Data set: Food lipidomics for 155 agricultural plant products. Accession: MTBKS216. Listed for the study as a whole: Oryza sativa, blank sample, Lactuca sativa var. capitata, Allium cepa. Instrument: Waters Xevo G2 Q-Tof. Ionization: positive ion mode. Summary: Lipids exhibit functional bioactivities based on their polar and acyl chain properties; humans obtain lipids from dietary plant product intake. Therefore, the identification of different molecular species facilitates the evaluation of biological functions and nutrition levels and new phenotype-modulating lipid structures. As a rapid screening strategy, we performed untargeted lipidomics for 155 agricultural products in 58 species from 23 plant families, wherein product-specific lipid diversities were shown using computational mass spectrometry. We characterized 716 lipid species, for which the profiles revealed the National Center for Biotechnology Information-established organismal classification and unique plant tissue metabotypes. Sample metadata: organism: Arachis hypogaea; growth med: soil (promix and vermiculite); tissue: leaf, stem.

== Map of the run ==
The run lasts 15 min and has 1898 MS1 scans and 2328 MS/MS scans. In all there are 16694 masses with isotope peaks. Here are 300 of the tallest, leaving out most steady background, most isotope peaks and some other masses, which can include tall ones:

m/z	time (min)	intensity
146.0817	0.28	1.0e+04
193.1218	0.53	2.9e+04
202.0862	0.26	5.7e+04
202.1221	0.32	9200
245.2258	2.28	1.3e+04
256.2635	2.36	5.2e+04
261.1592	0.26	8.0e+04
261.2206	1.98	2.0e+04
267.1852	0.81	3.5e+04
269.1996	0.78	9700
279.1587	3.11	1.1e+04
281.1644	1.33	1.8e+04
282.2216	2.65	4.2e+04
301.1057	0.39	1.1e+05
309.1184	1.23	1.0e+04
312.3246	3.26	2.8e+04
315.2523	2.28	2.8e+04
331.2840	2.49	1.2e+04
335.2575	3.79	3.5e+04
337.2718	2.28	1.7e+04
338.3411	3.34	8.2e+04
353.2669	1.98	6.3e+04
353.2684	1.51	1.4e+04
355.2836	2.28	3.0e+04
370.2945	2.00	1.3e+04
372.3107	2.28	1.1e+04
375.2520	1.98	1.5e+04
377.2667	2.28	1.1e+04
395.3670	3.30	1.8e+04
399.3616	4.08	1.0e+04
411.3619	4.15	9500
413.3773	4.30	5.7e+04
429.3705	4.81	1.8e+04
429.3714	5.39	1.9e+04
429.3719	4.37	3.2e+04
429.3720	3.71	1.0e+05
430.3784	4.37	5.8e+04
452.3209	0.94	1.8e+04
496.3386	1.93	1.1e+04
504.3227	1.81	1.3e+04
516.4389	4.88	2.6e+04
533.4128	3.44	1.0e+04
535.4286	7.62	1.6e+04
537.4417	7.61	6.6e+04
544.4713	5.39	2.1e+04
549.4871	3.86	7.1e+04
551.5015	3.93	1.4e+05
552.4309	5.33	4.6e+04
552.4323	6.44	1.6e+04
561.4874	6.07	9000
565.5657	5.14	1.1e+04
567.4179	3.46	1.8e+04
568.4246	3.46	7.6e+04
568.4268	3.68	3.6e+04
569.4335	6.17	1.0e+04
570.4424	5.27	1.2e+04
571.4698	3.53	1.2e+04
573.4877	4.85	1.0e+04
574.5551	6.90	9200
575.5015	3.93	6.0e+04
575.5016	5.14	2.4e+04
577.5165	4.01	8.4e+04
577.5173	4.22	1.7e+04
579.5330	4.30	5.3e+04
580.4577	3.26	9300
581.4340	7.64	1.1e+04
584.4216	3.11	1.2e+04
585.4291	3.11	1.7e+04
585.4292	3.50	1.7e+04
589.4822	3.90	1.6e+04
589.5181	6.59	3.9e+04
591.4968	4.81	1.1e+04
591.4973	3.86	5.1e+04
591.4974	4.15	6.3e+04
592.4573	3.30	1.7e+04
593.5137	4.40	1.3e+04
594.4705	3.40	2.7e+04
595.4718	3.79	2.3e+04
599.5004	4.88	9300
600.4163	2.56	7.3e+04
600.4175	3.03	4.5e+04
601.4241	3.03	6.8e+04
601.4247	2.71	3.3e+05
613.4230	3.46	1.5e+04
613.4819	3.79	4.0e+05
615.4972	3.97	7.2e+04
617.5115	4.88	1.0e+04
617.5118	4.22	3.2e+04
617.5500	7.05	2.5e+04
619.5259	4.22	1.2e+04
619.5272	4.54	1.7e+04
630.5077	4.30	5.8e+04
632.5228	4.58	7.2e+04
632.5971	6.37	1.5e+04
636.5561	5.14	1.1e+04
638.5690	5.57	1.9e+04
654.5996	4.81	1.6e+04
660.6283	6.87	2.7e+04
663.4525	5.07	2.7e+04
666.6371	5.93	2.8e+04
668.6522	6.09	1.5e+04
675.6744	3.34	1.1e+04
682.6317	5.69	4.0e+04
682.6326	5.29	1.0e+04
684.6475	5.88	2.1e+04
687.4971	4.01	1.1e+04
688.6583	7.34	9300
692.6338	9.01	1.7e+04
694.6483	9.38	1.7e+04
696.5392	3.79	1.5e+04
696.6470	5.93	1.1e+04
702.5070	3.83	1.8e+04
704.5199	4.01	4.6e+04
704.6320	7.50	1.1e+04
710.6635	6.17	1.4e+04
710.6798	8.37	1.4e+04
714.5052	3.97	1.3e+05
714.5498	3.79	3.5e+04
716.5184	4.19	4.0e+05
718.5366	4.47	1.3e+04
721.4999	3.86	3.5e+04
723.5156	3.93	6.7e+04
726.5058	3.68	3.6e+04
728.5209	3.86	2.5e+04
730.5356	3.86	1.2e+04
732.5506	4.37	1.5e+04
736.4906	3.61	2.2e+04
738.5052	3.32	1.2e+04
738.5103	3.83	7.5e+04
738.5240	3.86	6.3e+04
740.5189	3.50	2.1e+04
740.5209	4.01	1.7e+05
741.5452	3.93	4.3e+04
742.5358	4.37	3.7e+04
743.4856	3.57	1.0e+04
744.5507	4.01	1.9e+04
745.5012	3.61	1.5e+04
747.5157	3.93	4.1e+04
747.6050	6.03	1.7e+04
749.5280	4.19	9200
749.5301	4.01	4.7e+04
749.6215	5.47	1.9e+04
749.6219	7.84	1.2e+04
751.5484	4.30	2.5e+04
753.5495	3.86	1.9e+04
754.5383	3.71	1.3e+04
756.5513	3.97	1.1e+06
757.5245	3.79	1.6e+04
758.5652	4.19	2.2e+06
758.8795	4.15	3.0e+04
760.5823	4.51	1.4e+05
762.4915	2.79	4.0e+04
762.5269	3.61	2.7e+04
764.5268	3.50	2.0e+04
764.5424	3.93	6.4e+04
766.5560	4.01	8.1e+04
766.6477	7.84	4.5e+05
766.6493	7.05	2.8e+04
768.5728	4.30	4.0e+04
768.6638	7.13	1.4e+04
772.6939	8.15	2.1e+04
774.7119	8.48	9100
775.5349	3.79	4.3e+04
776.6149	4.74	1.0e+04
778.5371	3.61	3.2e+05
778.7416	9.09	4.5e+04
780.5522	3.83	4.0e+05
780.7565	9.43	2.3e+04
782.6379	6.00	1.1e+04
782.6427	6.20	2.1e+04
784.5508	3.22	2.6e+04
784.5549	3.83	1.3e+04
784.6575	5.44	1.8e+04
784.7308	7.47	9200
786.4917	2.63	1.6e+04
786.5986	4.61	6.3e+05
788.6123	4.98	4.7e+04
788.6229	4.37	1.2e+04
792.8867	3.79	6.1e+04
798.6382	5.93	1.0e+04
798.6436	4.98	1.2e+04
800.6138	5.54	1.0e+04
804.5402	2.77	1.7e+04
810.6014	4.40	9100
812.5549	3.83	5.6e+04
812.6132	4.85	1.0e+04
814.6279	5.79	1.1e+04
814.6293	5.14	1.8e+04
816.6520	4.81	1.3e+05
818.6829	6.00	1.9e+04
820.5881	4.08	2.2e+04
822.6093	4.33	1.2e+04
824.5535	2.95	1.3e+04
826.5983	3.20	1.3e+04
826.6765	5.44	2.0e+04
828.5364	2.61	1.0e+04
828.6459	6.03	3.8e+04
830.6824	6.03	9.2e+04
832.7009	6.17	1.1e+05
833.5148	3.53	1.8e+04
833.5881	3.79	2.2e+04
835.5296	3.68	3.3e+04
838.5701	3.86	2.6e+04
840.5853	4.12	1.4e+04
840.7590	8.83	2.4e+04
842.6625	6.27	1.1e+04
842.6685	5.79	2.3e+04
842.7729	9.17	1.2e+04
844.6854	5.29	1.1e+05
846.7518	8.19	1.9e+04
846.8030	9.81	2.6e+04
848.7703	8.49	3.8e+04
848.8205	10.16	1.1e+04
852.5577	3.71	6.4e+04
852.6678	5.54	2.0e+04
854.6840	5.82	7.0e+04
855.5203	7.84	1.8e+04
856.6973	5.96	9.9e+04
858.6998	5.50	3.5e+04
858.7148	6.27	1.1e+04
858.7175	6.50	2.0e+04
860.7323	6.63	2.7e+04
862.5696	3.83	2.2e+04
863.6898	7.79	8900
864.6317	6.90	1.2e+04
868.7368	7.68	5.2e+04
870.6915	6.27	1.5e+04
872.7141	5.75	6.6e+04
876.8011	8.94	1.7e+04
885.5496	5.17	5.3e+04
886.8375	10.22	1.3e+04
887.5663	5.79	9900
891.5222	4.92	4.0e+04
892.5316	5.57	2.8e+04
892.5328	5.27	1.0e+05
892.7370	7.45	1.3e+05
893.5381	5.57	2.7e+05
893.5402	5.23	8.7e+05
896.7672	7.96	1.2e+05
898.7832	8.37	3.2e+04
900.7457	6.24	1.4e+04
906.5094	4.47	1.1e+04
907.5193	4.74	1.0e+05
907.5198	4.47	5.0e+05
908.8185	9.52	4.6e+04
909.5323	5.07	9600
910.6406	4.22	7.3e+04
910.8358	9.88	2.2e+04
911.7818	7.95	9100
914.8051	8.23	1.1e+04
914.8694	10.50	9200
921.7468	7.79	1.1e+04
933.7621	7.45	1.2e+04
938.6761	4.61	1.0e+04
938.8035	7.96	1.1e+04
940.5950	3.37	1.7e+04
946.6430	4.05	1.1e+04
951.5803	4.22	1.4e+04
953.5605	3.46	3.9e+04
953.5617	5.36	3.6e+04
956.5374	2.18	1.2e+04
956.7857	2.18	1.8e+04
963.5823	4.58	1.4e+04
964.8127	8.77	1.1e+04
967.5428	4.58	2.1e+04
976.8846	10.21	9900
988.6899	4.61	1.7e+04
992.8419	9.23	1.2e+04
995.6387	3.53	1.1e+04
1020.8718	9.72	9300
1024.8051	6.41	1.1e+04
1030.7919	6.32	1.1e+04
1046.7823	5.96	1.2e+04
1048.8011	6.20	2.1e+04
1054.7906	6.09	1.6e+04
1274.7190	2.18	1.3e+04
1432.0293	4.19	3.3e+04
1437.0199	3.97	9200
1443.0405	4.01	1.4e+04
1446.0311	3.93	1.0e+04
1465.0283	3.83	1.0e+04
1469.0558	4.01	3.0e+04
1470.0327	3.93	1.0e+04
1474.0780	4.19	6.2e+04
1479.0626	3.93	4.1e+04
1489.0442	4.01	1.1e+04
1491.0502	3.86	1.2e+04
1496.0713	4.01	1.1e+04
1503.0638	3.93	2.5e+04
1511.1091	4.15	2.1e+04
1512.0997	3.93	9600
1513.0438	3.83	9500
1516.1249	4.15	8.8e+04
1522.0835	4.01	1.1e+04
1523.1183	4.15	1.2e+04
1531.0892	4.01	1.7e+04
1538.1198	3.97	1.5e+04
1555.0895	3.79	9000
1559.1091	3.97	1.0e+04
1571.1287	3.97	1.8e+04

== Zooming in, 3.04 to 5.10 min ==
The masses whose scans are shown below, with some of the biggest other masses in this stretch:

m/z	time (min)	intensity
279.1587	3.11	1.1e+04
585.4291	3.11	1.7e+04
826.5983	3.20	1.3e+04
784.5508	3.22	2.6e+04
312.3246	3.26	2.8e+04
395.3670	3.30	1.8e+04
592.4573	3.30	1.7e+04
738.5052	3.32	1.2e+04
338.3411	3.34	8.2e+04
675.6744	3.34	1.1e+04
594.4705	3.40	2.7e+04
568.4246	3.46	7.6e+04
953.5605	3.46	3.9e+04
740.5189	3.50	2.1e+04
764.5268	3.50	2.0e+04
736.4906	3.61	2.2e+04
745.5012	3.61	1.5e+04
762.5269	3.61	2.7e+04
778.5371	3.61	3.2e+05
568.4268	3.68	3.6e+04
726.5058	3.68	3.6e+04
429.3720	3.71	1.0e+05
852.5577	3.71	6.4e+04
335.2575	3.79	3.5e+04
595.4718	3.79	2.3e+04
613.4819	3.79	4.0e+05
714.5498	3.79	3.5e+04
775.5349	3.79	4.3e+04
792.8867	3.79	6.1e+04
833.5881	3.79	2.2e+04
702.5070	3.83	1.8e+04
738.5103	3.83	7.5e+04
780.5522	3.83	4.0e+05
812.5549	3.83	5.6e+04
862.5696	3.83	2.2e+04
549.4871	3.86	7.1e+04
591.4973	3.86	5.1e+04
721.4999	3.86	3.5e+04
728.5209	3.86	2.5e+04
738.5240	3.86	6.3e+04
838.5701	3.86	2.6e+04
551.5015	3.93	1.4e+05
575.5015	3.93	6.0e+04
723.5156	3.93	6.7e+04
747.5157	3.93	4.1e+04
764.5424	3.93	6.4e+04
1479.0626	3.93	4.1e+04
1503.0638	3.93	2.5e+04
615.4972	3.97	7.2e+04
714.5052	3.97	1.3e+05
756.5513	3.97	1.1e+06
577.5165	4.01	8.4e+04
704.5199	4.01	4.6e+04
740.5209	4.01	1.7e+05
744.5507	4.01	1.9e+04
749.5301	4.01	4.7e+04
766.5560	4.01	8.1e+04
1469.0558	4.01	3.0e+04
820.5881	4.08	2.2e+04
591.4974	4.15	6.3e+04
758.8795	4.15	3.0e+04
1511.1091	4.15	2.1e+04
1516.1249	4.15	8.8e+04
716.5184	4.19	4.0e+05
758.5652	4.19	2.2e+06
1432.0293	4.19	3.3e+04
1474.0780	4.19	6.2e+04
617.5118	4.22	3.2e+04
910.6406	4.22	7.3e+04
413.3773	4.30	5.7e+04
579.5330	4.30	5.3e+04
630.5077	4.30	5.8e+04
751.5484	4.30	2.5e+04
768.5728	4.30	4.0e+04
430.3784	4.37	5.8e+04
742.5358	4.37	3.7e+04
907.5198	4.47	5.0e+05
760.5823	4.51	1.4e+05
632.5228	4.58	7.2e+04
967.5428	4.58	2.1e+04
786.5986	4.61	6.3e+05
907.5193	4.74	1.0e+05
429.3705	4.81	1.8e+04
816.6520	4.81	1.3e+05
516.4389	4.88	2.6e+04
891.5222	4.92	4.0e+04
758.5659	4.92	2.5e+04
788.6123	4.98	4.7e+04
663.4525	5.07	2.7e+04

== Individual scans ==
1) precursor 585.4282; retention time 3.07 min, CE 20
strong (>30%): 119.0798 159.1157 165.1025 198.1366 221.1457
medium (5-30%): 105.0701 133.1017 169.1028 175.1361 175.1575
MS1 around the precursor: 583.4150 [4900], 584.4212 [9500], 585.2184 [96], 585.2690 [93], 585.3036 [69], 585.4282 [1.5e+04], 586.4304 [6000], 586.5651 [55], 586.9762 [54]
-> Composition C40H57O3+; not identified further. A better scan would help confirm this. Some main peaks are unassigned, so the spectrum may be mixed.

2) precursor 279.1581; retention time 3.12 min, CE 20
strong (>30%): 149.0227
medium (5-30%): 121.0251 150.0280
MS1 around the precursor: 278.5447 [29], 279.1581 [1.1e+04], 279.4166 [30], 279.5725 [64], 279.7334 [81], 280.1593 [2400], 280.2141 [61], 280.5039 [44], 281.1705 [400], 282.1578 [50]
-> Ion C16H23O4+, likely [M+H]+ of C16H22O4; structure open. A better scan would help confirm this. (p = 0.79).
Annotated peaks: 149.0227 C8H5O3+

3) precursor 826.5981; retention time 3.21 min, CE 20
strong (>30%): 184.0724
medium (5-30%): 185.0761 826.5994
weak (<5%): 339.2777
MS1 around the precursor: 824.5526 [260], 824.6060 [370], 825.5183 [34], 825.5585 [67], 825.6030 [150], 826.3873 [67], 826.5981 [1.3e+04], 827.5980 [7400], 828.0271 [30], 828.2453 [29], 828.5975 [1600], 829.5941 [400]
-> Best ion formula, uncertain: C46H85NO9P+. (p = 0.62).
Annotated peaks: 826.5994 precursor; 184.0724 C5H15NO4P+

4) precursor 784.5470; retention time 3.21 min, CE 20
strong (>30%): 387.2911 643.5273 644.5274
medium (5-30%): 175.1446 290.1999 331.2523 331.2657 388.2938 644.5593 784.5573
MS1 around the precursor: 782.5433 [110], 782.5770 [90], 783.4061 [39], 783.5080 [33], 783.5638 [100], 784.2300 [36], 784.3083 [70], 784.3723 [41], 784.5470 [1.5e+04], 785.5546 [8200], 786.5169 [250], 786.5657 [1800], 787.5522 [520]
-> Ion C43H79NO9P+, likely [M+H]+ of C43H78NO9P; structure open. (p = 0.79).
Annotated peaks: 784.5573 precursor; 644.5274 C40H70NO5+; 643.5273 C41H71O5+; 388.2938 C21H43NO3P+; 387.2911 C25H39O3+; 331.2657 C22H35O2+

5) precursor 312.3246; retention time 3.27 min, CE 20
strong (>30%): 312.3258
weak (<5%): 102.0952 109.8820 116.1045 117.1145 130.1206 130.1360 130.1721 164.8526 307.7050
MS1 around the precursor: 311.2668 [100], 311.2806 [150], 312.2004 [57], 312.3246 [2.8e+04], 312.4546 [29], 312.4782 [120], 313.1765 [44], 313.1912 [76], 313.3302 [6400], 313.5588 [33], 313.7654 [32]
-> Best ion formula, uncertain: C20H42NO+. A better scan would help confirm this.

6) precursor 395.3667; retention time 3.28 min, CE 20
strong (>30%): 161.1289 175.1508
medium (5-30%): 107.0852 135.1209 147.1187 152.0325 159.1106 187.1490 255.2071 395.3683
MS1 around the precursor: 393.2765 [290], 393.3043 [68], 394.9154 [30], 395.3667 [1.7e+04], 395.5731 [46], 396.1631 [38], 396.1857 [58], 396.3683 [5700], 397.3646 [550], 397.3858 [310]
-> Best ion formula, uncertain: C29H47+. May be an in-source fragment. Some main peaks are unassigned, so the spectrum may be mixed.

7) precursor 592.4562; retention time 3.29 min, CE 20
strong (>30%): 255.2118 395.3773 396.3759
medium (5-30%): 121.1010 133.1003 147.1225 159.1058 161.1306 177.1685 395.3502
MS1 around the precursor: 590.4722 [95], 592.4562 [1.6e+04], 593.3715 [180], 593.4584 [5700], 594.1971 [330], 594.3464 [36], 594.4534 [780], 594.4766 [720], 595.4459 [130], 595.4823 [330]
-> Best ion formula, uncertain: C35H62NO6+. (p = 0.68).
Annotated peaks: 395.3502 C25H47O3+; 255.2118 C19H27+; 133.1003 C10H13+

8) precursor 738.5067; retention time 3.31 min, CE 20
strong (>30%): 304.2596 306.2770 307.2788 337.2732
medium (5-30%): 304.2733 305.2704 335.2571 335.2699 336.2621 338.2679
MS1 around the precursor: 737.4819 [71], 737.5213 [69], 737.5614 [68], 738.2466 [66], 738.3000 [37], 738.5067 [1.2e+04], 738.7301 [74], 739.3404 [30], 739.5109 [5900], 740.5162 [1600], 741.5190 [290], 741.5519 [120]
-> Tentatively LNAPE 36:5|LNAPE 18:2/N-18:3, CCC=CCC=CCC=CCCCCCCCC(=O)NCCOP(=O)(O)OCC(O)COC(=O)CCCCCCCC=CCC=CCCCCC or a related isomer (C41H72NO8P, [M+H]+). (p = 0.51).
Annotated peaks: 338.2679 C20H36NO3+; 337.2732 C21H37O3+; 335.2571 C21H35O3+; 306.2770 C20H36NO+; 305.2704 C17H37O4+

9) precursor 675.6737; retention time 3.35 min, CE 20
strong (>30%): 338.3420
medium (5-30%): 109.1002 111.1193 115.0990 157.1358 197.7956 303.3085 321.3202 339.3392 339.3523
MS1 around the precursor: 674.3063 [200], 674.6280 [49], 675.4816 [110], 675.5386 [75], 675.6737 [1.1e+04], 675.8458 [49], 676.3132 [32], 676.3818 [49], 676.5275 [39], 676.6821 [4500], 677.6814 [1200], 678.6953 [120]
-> Composition C44H87N2O2+; not identified further. A better scan would help confirm this. (p = 0.95).
Annotated peaks: 339.3392 C21H43N2O+; 338.3420 C22H44NO+; 109.1002 C8H13+

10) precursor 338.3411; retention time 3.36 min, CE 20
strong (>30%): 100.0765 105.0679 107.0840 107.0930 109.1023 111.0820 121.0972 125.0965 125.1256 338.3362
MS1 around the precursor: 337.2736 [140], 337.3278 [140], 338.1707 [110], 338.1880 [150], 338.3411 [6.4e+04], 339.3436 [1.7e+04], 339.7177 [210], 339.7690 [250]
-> Low-mass fragments fit 111.0820 C7H11O+, 109.1023 C8H13+.

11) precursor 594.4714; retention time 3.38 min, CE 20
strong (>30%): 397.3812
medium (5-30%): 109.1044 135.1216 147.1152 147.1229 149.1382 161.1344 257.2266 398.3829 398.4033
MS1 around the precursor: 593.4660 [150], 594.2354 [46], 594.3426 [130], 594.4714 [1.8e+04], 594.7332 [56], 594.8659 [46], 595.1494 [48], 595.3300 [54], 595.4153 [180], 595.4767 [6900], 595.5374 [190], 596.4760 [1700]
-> Ion C35H64NO6+, likely [M+NH4]+ of C35H60O6; structure open. A better scan would help confirm this. (p = 0.86).
Ranked candidates for C35H60O6 [M+NH4]+: 0.32 Daucosterol, CCC(CCC(C)C1CCC2C3CC=C4CC(OC5OC(CO)C(O)C(O)C5O)CCC4(C)C3CCC12C)C(C)C; 0.05 CCC(CCC(C)C1CCC2C3CC=C4CC(OC5OC(O)C(O)C(O)C5CO)CCC4(C)C3CCC12C)C(C)C; 0.03 CCC(CCC(C)C1CCC2C3CC=C4CC(OC5C(O)C(O)OC(CO)C5O)CCC4(C)C3CCC12C)C(C)C; 0.60 other
Annotated peaks: 398.4033 C25H52NO2+; 397.3812 C29H49+; 257.2266 C19H29+; 147.1152 C11H15+

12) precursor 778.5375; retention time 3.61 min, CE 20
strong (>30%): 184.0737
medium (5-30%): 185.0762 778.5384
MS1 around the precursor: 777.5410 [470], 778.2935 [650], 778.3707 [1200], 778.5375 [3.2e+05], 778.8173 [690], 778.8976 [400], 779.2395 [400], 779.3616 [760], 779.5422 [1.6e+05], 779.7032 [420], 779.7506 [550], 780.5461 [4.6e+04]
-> phosphatidylcholine; PC 36:6; C44H76NO8P; [M+H]+.

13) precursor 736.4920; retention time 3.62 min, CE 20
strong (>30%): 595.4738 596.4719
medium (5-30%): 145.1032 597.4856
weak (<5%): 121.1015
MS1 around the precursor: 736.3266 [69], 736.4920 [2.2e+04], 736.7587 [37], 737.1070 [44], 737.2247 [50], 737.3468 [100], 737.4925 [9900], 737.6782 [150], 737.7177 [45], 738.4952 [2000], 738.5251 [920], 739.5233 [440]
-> PE 36:6, C41H70NO8P, [M+H]+; phosphatidylethanolamine by its class-specific fragments. Sum composition; the individual chains are not resolved.
Annotated peaks: 595.4738 C39H63O4+

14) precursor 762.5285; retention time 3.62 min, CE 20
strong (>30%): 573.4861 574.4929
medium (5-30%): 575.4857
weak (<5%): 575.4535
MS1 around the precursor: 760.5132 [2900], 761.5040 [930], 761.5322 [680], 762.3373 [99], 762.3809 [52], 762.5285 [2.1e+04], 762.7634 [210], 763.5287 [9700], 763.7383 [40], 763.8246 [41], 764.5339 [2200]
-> Composition C40H77NO10P+; not identified further. (p = 0.98).
Annotated peaks: 574.4929 C33H69NO4P+

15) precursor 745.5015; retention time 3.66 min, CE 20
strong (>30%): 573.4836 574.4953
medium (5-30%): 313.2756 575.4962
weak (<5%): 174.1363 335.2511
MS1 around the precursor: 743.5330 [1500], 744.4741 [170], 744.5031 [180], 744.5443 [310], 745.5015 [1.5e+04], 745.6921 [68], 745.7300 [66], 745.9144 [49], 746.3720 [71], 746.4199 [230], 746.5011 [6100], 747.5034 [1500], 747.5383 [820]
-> Ion C40H74O10P+, likely [M+H]+ of C40H73O10P; structure open. (p = 0.96).
Annotated peaks: 313.2756 C19H37O3+

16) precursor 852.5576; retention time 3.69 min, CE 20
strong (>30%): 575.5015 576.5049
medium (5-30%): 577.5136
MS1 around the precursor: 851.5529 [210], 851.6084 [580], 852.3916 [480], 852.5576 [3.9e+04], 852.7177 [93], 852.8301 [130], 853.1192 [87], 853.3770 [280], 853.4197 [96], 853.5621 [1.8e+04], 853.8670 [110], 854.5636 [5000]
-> Level 3: PI 34:2 | C43H79O13P | [M+NH4]+.

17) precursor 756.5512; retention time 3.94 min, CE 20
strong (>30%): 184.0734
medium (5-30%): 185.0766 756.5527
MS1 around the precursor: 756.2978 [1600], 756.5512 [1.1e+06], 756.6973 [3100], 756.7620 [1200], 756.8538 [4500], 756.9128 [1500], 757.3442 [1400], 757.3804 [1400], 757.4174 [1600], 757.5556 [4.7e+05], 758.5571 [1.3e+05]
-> Ion C42H79NO8P+, likely [M+H]+ of C42H78NO8P; structure open. (p = 0.98). Likely class: Glycerophospholipids.
Annotated peaks: 756.5527 precursor; 184.0734 C5H15NO4P+

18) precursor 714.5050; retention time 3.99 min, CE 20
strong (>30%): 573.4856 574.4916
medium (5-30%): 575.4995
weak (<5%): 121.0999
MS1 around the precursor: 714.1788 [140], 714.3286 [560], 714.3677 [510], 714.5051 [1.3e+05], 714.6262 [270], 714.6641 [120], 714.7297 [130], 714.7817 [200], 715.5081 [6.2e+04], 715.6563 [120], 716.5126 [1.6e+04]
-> Level 3: PE 34:3 | C39H72NO8P | [M+H]+. Only the total of carbons and double bonds is known.
Annotated peaks: 573.4856 C37H65O4+

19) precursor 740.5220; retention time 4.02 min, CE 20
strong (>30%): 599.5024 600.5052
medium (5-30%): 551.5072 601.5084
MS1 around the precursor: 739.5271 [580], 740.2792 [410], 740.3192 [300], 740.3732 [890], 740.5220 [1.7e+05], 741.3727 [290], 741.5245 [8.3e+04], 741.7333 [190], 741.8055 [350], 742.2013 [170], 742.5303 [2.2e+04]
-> Level 3: PE 36:4 | C41H74NO8P | [M+H]+.
Annotated peaks: 599.5024 C39H67O4+; 551.5072 C35H67O4+

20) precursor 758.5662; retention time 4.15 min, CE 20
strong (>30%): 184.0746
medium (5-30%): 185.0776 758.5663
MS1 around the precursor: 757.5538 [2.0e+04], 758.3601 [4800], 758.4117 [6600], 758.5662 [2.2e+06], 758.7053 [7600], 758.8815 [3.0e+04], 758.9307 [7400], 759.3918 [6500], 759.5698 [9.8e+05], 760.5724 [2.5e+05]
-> [M+H]+ of PC 34:2, C42H80NO8P (rule-based lipid annotation).

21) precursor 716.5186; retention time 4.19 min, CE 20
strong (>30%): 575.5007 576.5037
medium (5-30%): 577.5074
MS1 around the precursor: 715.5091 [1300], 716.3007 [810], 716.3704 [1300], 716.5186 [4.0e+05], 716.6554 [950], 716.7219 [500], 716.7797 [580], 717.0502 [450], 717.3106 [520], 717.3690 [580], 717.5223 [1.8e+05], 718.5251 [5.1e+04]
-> Lipid: PE 34:2 (C39H74NO8P, [M+H]+). Sum composition; the individual chains are not resolved.
Annotated peaks: 575.5007 C37H67O4+

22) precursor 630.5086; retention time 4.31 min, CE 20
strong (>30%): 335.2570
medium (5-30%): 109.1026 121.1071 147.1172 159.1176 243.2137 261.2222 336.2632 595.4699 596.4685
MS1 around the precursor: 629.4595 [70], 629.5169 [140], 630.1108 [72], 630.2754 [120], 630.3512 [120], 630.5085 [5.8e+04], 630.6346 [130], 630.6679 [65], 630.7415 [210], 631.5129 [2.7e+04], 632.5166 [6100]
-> Fragments are those of a diacylglycerol. Mass fits DG 18:3_18:3, C39H64O5, as [M+NH4]+. Chain lengths come from the fragments; sn-positions and double-bond positions are open.
Annotated peaks: 596.4685 C38H62NO4+; 595.4699 C39H63O4+ (loss of H2O + NH3); 335.2570 C21H35O3+; 261.2222 C18H29O+; 159.1176 C12H15+; 147.1172 C11H15+; 109.1026 C8H13+

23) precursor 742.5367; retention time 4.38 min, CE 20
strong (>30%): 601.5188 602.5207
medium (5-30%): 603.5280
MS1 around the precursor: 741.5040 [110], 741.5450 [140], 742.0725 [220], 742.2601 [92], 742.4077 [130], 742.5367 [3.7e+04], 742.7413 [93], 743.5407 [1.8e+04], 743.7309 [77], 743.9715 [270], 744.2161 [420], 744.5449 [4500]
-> Fragments are those of a phosphatidylethanolamine. Mass fits PE 36:3, C41H76NO8P, as [M+H]+. Sum composition; the individual chains are not resolved.
Annotated peaks: 601.5188 C39H69O4+

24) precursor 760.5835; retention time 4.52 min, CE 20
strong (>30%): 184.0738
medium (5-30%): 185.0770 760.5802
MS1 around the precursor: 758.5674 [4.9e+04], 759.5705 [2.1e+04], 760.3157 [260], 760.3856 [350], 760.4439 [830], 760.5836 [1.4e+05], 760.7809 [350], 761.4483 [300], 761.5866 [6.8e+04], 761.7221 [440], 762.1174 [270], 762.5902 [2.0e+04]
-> Ion C42H83NO8P+, likely [M+H]+ of C42H82NO8P; structure open. (p = 0.96)

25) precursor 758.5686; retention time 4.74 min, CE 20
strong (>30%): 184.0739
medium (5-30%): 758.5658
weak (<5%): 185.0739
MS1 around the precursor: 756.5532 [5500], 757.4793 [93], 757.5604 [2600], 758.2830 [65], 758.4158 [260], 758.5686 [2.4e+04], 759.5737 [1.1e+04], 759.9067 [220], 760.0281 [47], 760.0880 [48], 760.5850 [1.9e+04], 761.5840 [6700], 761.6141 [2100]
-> Lipid: PC 34:2 (C42H80NO8P, [M+H]+). Sum composition; the individual chains are not resolved.

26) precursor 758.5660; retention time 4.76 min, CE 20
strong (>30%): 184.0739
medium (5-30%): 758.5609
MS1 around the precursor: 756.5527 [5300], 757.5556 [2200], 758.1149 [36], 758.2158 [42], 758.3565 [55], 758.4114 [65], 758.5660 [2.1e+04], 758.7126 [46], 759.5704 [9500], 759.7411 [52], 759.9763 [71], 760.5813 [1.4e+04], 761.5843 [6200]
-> Fragments are those of a phosphatidylcholine. Mass fits PC 34:2, C42H80NO8P, as [M+H]+.

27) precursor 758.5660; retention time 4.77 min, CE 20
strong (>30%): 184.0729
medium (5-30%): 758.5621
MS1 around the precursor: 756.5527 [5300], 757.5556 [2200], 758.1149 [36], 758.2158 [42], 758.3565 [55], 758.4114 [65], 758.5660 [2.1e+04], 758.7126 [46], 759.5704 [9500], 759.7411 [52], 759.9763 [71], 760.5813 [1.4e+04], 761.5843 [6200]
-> Fragments are those of a phosphatidylcholine. Mass fits PC 34:2, C42H80NO8P, as [M+H]+.
Annotated peaks: 758.5621 precursor; 184.0729 C5H15NO4P+

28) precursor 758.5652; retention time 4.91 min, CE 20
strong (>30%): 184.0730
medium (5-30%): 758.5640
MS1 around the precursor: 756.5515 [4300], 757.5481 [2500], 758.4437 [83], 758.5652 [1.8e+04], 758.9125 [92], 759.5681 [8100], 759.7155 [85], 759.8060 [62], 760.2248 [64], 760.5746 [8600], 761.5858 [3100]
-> Level 3: PC 34:2 | C42H80NO8P | [M+H]+.
Annotated peaks: 758.5640 precursor; 184.0730 C5H15NO4P+

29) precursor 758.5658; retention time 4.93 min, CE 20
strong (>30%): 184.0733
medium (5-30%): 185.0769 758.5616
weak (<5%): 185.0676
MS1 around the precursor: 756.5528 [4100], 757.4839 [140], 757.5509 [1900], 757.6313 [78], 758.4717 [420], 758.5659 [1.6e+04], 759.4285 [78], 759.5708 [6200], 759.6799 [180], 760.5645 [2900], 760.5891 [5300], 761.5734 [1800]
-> PC 34:2, C42H80NO8P, [M+H]+; phosphatidylcholine by its class-specific fragments.
Annotated peaks: 758.5616 precursor; 184.0733 C5H15NO4P+

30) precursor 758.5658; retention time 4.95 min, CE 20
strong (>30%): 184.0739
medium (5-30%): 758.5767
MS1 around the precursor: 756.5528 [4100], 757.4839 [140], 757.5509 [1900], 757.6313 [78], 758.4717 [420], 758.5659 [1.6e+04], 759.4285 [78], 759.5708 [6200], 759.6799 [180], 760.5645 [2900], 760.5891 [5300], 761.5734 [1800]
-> [M+H]+ of PC 34:2, C42H80NO8P (rule-based lipid annotation). Sum composition; the individual chains are not resolved.

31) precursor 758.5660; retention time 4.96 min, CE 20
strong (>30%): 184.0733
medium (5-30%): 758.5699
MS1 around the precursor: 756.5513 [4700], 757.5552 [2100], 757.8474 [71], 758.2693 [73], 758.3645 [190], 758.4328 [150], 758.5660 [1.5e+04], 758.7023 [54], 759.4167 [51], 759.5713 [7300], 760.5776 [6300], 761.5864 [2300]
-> Ion C42H81NO8P+, likely [M+H]+ of C42H80NO8P; structure open. (p = 0.92).
Annotated peaks: 758.5699 precursor; 184.0733 C5H15NO4P+

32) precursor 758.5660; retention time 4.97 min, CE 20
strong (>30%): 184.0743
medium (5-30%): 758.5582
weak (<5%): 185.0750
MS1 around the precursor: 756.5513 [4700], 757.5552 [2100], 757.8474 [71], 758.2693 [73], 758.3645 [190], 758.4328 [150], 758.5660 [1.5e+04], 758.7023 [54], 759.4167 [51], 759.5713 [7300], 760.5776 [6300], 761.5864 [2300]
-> Level 3: PC 34:2 | C42H80NO8P | [M+H]+.

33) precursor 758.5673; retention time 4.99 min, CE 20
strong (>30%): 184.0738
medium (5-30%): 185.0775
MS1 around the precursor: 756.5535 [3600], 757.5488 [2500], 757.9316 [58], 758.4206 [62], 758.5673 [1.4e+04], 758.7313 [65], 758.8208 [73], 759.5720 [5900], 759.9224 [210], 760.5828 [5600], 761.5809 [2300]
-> Level 3: PC 34:2 | C42H80NO8P | [M+H]+.

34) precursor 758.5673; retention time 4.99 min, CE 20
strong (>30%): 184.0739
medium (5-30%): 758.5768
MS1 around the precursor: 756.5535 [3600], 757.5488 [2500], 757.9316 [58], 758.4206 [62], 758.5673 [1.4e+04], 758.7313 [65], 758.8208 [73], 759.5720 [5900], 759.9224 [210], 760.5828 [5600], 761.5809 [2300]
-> Ion C42H81NO8P+, likely [M+H]+ of C42H80NO8P; structure open. (p = 0.93)

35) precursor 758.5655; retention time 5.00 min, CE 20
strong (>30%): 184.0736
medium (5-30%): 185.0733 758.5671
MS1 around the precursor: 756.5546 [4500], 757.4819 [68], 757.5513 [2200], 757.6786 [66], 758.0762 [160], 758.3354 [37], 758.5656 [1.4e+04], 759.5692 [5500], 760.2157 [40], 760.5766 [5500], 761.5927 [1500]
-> Ion C42H81NO8P+, likely [M+H]+ of C42H80NO8P; structure open. (p = 0.93)

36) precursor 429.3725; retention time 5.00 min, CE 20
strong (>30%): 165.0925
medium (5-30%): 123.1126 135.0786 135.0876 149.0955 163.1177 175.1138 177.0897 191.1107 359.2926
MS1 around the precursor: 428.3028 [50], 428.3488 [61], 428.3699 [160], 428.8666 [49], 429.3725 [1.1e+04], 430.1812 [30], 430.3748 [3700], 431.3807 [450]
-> Composition C29H49O2+; not identified further. (p = 0.93).
Annotated peaks: 359.2926 C24H39O2+ (loss of C5H10); 177.0897 C11H13O2+; 165.0925 C10H13O2+; 149.0955 C10H13O+

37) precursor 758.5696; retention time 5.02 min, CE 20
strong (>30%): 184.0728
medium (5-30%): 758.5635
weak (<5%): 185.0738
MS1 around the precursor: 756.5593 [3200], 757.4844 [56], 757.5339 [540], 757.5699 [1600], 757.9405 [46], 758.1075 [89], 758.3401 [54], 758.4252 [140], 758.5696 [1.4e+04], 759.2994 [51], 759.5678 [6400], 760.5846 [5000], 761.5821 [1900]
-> Level 3: PC 34:2 | C42H80NO8P | [M+H]+.
Annotated peaks: 758.5635 precursor; 184.0728 C5H15NO4P+

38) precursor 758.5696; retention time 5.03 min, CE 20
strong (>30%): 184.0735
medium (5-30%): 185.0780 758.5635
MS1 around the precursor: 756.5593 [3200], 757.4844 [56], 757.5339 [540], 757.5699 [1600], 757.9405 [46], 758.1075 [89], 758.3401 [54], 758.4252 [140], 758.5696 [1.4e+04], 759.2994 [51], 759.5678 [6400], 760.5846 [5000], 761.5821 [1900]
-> Ion C42H81NO8P+, likely [M+H]+ of C42H80NO8P; structure open. (p = 0.91).
Annotated peaks: 758.5635 precursor; 184.0735 C5H15NO4P+

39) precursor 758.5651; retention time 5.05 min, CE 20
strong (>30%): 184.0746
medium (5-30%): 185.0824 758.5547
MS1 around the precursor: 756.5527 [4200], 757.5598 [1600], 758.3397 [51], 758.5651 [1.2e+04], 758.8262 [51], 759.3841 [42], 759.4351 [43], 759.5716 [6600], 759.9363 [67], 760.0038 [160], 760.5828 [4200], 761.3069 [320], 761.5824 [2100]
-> [M+H]+ of PC 34:2, C42H80NO8P (rule-based lipid annotation).
Annotated peaks: 185.0824 C9H13O4+

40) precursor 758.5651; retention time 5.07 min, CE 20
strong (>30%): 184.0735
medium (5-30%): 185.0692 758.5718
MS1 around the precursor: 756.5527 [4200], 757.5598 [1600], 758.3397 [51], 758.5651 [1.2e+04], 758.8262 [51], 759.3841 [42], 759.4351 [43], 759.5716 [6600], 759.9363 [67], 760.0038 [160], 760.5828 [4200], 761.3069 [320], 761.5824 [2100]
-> Lipid: PC 34:2 (C42H80NO8P, [M+H]+).
Annotated peaks: 758.5718 precursor; 184.0735 C5H15NO4P+

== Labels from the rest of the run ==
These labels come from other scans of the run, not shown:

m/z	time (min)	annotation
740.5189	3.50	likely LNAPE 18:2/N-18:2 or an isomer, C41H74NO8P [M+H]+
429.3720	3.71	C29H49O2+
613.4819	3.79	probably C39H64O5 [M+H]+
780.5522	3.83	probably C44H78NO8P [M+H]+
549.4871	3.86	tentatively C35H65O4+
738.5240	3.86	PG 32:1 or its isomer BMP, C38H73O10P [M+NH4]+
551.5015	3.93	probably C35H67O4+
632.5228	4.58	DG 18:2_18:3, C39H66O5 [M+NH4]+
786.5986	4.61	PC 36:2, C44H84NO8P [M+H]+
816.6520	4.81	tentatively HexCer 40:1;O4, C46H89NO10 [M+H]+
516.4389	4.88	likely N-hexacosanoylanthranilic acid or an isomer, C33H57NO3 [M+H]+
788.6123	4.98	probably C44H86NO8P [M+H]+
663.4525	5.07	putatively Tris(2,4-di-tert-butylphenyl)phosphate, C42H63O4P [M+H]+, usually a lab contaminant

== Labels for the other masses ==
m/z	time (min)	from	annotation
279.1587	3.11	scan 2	probably C16H22O4 [M+H]+
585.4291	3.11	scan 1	probably C40H57O3+ (the spectrum may be mixed)
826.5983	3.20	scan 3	tentatively C46H85NO9P+
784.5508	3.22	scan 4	probably C43H78NO9P [M+H]+
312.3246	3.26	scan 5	tentatively C20H42NO+
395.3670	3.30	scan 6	tentatively C29H47+ (the spectrum may be mixed)
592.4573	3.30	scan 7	tentatively C35H62NO6+
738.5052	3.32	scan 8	tentatively LNAPE 36:5|LNAPE 18:2/N-18:3 or an isomer, C41H72NO8P [M+H]+
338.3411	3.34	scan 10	no label
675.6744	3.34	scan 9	probably C44H87N2O2+
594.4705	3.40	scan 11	probably C35H60O6 [M+NH4]+
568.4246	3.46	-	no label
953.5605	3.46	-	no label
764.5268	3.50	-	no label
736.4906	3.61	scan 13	PE 36:6, C41H70NO8P [M+H]+
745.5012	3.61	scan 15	probably C40H73O10P [M+H]+
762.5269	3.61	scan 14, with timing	probably [M+NH4]+ of the molecule that gives 745.5012 (C40H73O10P)
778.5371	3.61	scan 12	PC 36:6, C44H76NO8P [M+H]+
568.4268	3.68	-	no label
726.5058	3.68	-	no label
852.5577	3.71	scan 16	PI 34:2, C43H79O13P [M+NH4]+
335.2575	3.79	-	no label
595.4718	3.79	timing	probably [M+H-H2O]+ of the molecule that gives 613.4819 (C39H64O5)
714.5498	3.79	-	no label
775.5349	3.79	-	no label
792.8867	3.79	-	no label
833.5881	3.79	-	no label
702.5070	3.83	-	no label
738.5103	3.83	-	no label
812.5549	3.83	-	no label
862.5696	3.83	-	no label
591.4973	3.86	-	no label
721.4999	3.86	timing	probably [M+H]+ of the molecule that gives 738.5240 (PG 32:1 or its isomer BMP)
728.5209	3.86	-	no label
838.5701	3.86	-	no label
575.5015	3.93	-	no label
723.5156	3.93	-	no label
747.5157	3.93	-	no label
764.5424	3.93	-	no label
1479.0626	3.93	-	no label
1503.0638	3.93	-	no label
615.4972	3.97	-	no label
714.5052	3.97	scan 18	PE 34:3, C39H72NO8P [M+H]+
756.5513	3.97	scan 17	probably C42H78NO8P [M+H]+
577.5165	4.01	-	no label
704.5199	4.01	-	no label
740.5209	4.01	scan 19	PE 36:4, C41H74NO8P [M+H]+
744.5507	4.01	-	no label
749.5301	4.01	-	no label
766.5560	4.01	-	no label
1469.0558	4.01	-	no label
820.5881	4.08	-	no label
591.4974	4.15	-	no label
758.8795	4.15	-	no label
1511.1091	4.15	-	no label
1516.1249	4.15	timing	probably [2M+H]+ of the molecule that gives 758.5652 (PC 34:2)
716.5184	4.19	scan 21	PE 34:2, C39H74NO8P [M+H]+
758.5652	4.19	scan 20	PC 34:2, C42H80NO8P [M+H]+
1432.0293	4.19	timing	probably [2M+H]+ of the molecule that gives 716.5184 (PE 34:2)
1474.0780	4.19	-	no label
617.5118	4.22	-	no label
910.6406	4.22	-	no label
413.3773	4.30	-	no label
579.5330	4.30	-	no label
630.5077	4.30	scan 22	DG 18:3_18:3, C39H64O5 [M+NH4]+
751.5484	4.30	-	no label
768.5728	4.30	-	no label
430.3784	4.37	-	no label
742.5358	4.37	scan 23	PE 36:3, C41H76NO8P [M+H]+
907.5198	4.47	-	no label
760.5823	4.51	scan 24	probably C42H82NO8P [M+H]+
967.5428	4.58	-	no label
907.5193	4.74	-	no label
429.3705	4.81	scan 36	C29H49O2+
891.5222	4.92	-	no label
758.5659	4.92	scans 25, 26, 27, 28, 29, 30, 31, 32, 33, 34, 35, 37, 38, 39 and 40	PC 34:2, C42H80NO8P [M+H]+

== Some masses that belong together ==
- At 3.61 min, 2 masses probably come from one molecule, C40H73O10P: 745.5012 [M+H]+ and 762.5269 [M+NH4]+.
- At 3.79 min, 2 masses probably come from one molecule, C39H64O5: 613.4819 [M+H]+ and 595.4718 [M+H-H2O]+.
- At 3.86 min, 2 masses probably come from one molecule, PG 32:1 or its isomer BMP (C38H73O10P): 738.5240 [M+NH4]+ and 721.4999 [M+H]+.
- At 4.19 min, 2 masses probably come from one molecule, PC 34:2 (C42H80NO8P): 758.5652 [M+H]+ and 1516.1249 [2M+H]+.
- At 4.19 min, 2 masses probably come from one molecule, PE 34:2 (C39H74NO8P): 716.5184 [M+H]+ and 1432.0293 [2M+H]+.